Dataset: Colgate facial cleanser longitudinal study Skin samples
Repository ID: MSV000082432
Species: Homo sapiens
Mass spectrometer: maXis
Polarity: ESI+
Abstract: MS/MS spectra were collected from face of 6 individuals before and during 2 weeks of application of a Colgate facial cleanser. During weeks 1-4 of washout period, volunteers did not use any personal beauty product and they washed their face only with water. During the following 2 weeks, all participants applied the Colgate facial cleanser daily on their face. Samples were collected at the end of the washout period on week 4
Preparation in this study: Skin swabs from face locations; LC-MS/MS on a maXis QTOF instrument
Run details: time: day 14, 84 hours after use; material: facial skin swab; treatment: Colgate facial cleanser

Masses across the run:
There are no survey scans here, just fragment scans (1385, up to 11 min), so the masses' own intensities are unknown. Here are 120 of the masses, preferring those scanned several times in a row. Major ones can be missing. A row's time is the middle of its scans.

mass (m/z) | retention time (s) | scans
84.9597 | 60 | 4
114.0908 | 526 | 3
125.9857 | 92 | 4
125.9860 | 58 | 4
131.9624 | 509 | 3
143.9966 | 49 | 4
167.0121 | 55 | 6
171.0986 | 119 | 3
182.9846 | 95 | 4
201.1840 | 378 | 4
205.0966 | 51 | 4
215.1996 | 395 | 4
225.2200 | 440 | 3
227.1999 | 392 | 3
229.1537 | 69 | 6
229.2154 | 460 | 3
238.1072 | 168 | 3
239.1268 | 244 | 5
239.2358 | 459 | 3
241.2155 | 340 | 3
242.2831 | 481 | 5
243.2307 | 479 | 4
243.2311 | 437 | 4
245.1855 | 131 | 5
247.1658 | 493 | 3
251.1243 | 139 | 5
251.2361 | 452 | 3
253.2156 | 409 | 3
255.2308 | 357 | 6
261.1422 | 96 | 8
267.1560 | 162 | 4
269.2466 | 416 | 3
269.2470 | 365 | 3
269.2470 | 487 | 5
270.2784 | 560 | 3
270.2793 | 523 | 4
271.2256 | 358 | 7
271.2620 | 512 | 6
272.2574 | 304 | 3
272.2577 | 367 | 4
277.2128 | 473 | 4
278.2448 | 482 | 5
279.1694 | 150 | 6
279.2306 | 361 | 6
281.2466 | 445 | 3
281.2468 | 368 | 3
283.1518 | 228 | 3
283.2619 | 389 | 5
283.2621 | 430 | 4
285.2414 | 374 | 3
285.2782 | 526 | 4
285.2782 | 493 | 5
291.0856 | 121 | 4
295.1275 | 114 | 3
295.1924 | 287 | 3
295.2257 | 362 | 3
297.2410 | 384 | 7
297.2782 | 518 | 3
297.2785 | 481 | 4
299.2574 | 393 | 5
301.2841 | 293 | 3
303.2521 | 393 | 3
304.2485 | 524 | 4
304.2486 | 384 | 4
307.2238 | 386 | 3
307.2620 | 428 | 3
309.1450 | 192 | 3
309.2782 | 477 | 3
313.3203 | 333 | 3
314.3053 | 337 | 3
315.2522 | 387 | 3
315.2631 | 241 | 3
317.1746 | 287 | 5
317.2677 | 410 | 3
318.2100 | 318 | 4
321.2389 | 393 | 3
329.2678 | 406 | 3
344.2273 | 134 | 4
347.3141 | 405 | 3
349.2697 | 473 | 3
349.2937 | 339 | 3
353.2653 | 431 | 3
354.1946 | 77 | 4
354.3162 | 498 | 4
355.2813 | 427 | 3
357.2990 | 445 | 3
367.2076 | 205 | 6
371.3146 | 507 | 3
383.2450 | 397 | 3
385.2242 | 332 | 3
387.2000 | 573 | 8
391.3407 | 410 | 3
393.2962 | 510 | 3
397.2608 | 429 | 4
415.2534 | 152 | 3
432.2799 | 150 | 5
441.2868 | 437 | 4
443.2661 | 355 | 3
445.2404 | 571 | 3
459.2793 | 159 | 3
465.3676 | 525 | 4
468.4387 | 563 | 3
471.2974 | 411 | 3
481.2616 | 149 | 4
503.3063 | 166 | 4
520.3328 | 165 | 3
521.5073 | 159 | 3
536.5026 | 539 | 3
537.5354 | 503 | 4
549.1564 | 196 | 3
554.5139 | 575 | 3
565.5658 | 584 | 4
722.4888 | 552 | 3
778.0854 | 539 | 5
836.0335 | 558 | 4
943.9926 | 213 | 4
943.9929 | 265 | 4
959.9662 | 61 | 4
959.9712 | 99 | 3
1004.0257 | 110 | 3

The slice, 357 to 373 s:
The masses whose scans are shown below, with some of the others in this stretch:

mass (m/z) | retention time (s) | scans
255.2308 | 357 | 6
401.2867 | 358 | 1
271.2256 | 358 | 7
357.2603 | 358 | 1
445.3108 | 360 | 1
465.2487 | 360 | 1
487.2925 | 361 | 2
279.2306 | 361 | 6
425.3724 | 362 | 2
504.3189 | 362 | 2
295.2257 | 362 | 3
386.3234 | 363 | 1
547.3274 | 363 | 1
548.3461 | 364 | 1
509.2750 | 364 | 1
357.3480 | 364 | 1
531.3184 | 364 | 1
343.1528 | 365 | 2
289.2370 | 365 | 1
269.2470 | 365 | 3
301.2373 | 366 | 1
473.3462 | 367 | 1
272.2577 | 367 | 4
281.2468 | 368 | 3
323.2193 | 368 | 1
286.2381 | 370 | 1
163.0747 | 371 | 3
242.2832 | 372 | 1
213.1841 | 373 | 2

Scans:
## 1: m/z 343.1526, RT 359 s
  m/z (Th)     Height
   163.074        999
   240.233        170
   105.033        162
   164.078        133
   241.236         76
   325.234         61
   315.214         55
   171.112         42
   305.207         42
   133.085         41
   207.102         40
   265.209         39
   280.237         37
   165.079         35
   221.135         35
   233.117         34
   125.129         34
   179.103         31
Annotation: Likely Di(propylene glycol) dibenzoate, CC(COCC(C)OC(=O)c1ccccc1)OC(=O)c1ccccc1 or a close isomer (C20H22O5, [M+H]+). This scan alone may not settle the call.
Chance of each structure for C20H22O5 [M+H]+: Di(propylene glycol) dibenzoate, CC(COCC(C)OC(=O)c1ccccc1)OC(=O)c1ccccc1: 38%; not listed: 62%

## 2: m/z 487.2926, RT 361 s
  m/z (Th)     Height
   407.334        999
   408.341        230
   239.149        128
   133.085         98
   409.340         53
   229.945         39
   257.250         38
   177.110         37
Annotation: Mass differences fit SO3 to 407.334. Assigned ions: 407.334 C22H47O6+, 239.149 C10H23O6+, 133.085 C6H13O3+. Likely C12-alkyl-5-ethoxy-sulfate, CCCCCCCCCCCCOCCOCCOCCOCCOCCOS(=O)(=O)O or a close isomer (C22H46O9S, [M+H]+). Class: Organic sulfuric acids and derivatives.

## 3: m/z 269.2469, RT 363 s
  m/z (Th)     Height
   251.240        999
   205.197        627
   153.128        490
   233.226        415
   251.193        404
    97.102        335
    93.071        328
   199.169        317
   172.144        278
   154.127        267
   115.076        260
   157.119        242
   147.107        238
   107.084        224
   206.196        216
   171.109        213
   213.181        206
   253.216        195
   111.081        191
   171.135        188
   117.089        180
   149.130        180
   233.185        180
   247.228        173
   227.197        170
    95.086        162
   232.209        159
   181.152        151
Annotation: Mass differences fit 2 H2O to 233.226. Ion formula C17H33O2+; adduct and structure open.

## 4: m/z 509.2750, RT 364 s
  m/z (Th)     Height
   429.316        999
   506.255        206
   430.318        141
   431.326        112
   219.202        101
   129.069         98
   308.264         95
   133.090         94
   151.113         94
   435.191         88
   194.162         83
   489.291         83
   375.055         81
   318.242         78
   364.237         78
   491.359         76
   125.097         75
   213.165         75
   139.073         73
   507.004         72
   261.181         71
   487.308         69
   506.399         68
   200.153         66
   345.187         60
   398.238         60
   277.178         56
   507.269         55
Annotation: Appears at about the same time as scan 2, and together they fit one molecule, C22H46O9S, as [M+H]+ there and [M+Na]+ here. Mass differences fit SO3 to 429.316. Tentatively C12-alkyl-5-ethoxy-sulfate, CCCCCCCCCCCCOCCOCCOCCOCCOCCOS(=O)(=O)O or a related isomer (C22H46O9S, [M+Na]+). This scan alone may not settle the call.

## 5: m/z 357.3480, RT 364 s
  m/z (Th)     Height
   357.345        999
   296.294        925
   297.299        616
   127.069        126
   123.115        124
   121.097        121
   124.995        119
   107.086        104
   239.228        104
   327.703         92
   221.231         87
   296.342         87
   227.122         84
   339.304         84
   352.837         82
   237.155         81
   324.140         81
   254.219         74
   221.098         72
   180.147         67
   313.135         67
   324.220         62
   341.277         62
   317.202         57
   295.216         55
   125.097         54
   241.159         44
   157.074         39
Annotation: Ion C21H45N2O2+, likely [M+H]+ of C21H44N2O2; structure open. This scan alone may not settle the call.
Chance of each structure for C21H44N2O2 [M+H]+: 3-(hexadecanoylamino)-N,N-dimethylpropan-1-amine oxide, CCCCCCCCCCCCCCCC(=O)NCCC[N+](C)(C)[O-]: 44%; N-[3-(2-hydroxyethylamino)propyl]hexadecanamide, CCCCCCCCCCCCCCCC(=O)NCCCNCCO: 4%; N-[2-(2-hydroxyethylamino)ethyl]heptadecanamide, CCCCCCCCCCCCCCCCC(=O)NCCNCCO: 3%; not listed: 49%

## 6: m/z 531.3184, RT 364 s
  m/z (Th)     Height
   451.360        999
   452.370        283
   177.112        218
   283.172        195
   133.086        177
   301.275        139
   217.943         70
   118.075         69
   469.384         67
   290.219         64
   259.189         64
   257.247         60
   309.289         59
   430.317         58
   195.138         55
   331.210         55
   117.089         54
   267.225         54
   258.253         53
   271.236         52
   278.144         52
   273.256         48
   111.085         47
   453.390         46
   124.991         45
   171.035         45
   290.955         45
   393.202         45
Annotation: Mass differences fit SO3 to 451.360. Tentative composition C24H51O10S+.
Chance of each structure for C24H50O10S [M+H]+: CCCCCCCCCCCCOCCOCCOCCOCCOCCOCCOS(=O)(=O)O: 20%; not listed: 80%

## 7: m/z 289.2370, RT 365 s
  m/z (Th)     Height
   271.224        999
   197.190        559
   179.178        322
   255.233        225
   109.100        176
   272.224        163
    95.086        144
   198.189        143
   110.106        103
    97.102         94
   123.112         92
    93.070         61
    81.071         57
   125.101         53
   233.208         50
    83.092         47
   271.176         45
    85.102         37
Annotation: Ion formula C16H33O4+; adduct and structure open. This scan alone may not settle the call.

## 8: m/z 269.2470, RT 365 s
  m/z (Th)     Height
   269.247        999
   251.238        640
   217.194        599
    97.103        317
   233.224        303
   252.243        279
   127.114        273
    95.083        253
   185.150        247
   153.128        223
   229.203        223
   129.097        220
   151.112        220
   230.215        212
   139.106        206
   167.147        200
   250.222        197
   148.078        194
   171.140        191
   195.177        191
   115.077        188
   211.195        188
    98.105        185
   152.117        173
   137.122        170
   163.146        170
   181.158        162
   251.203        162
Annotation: Mass differences fit H2O to 251.238. Fragments: 251.238 C17H31O+, 233.224 C17H29+, 217.194 C16H25+, 181.158 C12H21O+, 153.128 C10H17O+. Ion formula C17H33O2+; adduct and structure open. Much of the strong signal is not assigned to this ion.

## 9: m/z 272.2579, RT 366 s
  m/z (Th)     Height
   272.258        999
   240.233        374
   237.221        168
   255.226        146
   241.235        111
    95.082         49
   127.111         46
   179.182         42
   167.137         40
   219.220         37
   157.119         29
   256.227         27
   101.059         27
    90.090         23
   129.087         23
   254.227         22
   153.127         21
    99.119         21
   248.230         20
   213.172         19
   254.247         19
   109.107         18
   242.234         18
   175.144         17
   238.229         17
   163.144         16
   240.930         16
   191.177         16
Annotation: Mass differences fit CH4O to 240.233, H2O + NH3 to 237.221. Assigned ions: 256.227 C15H30NO2+, 240.233 C15H30NO+, 237.221 C16H29O+, 127.111 C8H15O+, 101.059 C5H9O2+, 90.090 C4H12NO+. Ion C16H34NO2+, likely [M+H]+ of C16H33NO2; structure open.

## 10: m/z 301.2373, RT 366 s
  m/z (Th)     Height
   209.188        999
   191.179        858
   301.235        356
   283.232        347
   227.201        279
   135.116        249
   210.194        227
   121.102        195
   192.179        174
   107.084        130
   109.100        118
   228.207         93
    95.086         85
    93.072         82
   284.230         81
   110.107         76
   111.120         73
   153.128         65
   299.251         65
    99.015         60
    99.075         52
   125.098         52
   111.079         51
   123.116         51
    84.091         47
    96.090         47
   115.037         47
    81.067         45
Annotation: Peaks explained: 227.201 C14H27O2+, 209.188 C14H25O+, 191.179 C14H23+, 135.116 C10H15+, 121.102 C9H13+, 107.084 C8H11+. Ion C17H33O4+, likely [M+H]+ of C17H32O4; structure open.

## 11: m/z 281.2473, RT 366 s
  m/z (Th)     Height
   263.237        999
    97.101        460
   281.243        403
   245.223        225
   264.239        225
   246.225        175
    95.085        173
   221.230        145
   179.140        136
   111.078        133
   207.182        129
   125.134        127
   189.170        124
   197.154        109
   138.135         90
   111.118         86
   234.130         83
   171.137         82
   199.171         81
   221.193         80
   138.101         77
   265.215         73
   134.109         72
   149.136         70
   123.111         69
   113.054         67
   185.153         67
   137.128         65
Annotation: Mass differences fit H2O to 263.237. Ion formula C18H33O2+; adduct and structure open.

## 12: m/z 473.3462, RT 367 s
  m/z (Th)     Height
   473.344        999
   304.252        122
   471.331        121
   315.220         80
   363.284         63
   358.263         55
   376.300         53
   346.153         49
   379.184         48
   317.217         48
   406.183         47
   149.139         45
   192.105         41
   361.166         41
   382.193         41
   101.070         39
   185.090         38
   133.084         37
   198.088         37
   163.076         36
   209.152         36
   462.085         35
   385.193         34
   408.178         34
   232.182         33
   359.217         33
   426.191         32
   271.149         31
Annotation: Tentative composition C26H49O7+. This scan alone may not settle the call.

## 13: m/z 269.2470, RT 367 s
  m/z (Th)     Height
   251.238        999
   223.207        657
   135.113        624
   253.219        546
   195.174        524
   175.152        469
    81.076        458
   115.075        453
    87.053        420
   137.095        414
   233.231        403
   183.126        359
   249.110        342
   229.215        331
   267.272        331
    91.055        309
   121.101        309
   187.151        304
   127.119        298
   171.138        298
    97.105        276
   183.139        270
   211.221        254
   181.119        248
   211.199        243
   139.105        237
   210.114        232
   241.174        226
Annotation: Mass differences fit H2O to 251.238, C2H6O to 223.207. Likely the lipid FA 17:1 (C17H32O2, [M+H]+).

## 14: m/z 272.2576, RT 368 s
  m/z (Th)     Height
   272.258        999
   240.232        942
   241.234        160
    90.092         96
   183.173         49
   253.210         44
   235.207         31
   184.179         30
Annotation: Mass differences fit CH4O to 240.232. Ion C16H34NO2+, likely [M+H]+ of C16H33NO2; structure open. This scan alone may not settle the call.

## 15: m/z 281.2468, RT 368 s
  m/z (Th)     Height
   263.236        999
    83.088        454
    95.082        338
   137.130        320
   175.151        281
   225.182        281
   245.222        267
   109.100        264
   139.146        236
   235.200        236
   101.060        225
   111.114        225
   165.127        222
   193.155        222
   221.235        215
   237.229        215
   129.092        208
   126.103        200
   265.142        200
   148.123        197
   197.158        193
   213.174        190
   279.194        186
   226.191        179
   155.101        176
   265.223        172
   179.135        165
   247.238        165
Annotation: Mass differences fit H2O to 263.236. Fragments with one fitting formula: 129.092 C7H13O2+.

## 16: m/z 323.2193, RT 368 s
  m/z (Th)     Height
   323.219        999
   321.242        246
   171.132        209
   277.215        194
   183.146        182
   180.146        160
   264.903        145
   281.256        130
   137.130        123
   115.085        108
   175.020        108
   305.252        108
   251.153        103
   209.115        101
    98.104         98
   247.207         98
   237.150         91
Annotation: Elutes with scan 10, and together they fit one molecule, C17H32O4, as [M+H]+ there and [M+Na]+ here. From this scan alone: Mass differences fit CH2O2 to 277.215. Tentative composition C19H31O4+. This scan alone may not settle the call. Much of the strong signal is not assigned to this ion.

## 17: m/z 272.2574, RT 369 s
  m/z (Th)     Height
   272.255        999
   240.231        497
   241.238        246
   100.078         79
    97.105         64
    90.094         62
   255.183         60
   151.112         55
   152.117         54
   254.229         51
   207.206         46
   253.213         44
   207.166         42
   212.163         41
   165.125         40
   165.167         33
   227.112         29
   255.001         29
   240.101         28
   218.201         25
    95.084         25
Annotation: Mass differences fit CH4O to 240.231. Tentative formulas, best first: C16H34NO2+, score 0.11.

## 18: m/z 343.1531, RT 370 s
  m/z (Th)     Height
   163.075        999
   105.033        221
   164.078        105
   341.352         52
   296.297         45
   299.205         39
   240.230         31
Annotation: Tentatively Di(propylene glycol) dibenzoate, CC(COCC(C)OC(=O)c1ccccc1)OC(=O)c1ccccc1 (C20H22O5, [M+H]+).
Chance of each structure for C20H22O5 [M+H]+: Di(propylene glycol) dibenzoate, CC(COCC(C)OC(=O)c1ccccc1)OC(=O)c1ccccc1: 61%; 2-(2-benzoyloxypropoxy)propyl benzoate, CC(COC(=O)c1ccccc1)OCC(C)OC(=O)c1ccccc1: 11%; 3-(3-benzoyloxypropoxy)propyl benzoate, O=C(OCCCOCCCOC(=O)c1ccccc1)c1ccccc1: 10%; 2-(1-benzoyloxypropan-2-yloxy)propyl benzoate, CC(COC(=O)c1ccccc1)OC(C)COC(=O)c1ccccc1: 9%; not listed: 9%

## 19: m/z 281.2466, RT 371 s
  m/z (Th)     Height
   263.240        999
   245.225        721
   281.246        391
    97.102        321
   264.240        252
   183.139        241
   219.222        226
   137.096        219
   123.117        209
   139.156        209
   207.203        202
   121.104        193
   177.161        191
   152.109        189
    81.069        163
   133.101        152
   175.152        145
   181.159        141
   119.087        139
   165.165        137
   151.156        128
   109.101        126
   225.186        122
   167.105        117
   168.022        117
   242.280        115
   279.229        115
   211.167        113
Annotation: Mass differences fit 2 H2O to 245.225, C4H8 to 225.186. Ion formula C18H33O2+; adduct and structure open.

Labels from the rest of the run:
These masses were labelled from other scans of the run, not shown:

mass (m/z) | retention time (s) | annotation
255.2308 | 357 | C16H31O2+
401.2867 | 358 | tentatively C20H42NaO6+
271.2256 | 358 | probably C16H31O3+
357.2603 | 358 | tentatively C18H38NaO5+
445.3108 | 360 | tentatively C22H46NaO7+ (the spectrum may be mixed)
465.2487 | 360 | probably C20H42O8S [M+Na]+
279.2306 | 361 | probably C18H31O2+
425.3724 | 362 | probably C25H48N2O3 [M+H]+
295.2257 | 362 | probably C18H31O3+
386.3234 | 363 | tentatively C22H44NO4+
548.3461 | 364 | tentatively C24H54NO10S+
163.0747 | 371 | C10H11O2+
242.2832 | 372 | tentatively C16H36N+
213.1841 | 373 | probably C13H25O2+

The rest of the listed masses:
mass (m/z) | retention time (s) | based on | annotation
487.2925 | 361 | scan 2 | likely C12-alkyl-5-ethoxy-sulfate or an isomer, C22H46O9S [M+H]+, usually a lab contaminant
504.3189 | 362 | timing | probably [M+NH4]+ of the molecule that gives 487.2925 (likely C12-alkyl-5-ethoxy-sulfate or an isomer), usually a lab contaminant
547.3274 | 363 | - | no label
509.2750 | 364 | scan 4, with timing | probably [M+Na]+ of the molecule that gives 487.2925 (likely C12-alkyl-5-ethoxy-sulfate or an isomer), usually a lab contaminant
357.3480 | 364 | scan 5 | probably C21H44N2O2 [M+H]+
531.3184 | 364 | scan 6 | tentatively C24H51O10S+
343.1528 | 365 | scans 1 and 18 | likely Di(propylene glycol) dibenzoate or an isomer, C20H22O5 [M+H]+, usually a lab contaminant
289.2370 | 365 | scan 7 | probably C16H33O4+
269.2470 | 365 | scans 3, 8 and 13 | likely FA 17:1, C17H32O2 [M+H]+
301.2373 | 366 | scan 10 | probably C17H32O4 [M+H]+
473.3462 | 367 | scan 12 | tentatively C26H49O7+
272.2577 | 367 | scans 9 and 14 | probably C16H33NO2 [M+H]+
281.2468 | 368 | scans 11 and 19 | C18H33O2+
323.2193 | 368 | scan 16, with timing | tentatively C19H31O4+ (the spectrum may be mixed), though it may just be [M+Na]+ of the molecule that gives 301.2373 (C17H32O4)
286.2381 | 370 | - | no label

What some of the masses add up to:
- At 361 s, 3 masses probably come from one molecule, likely C12-alkyl-5-ethoxy-sulfate or an isomer (C22H46O9S), usually a lab contaminant: 487.2925 [M+H]+, 509.2750 [M+Na]+ and 504.3189 [M+NH4]+.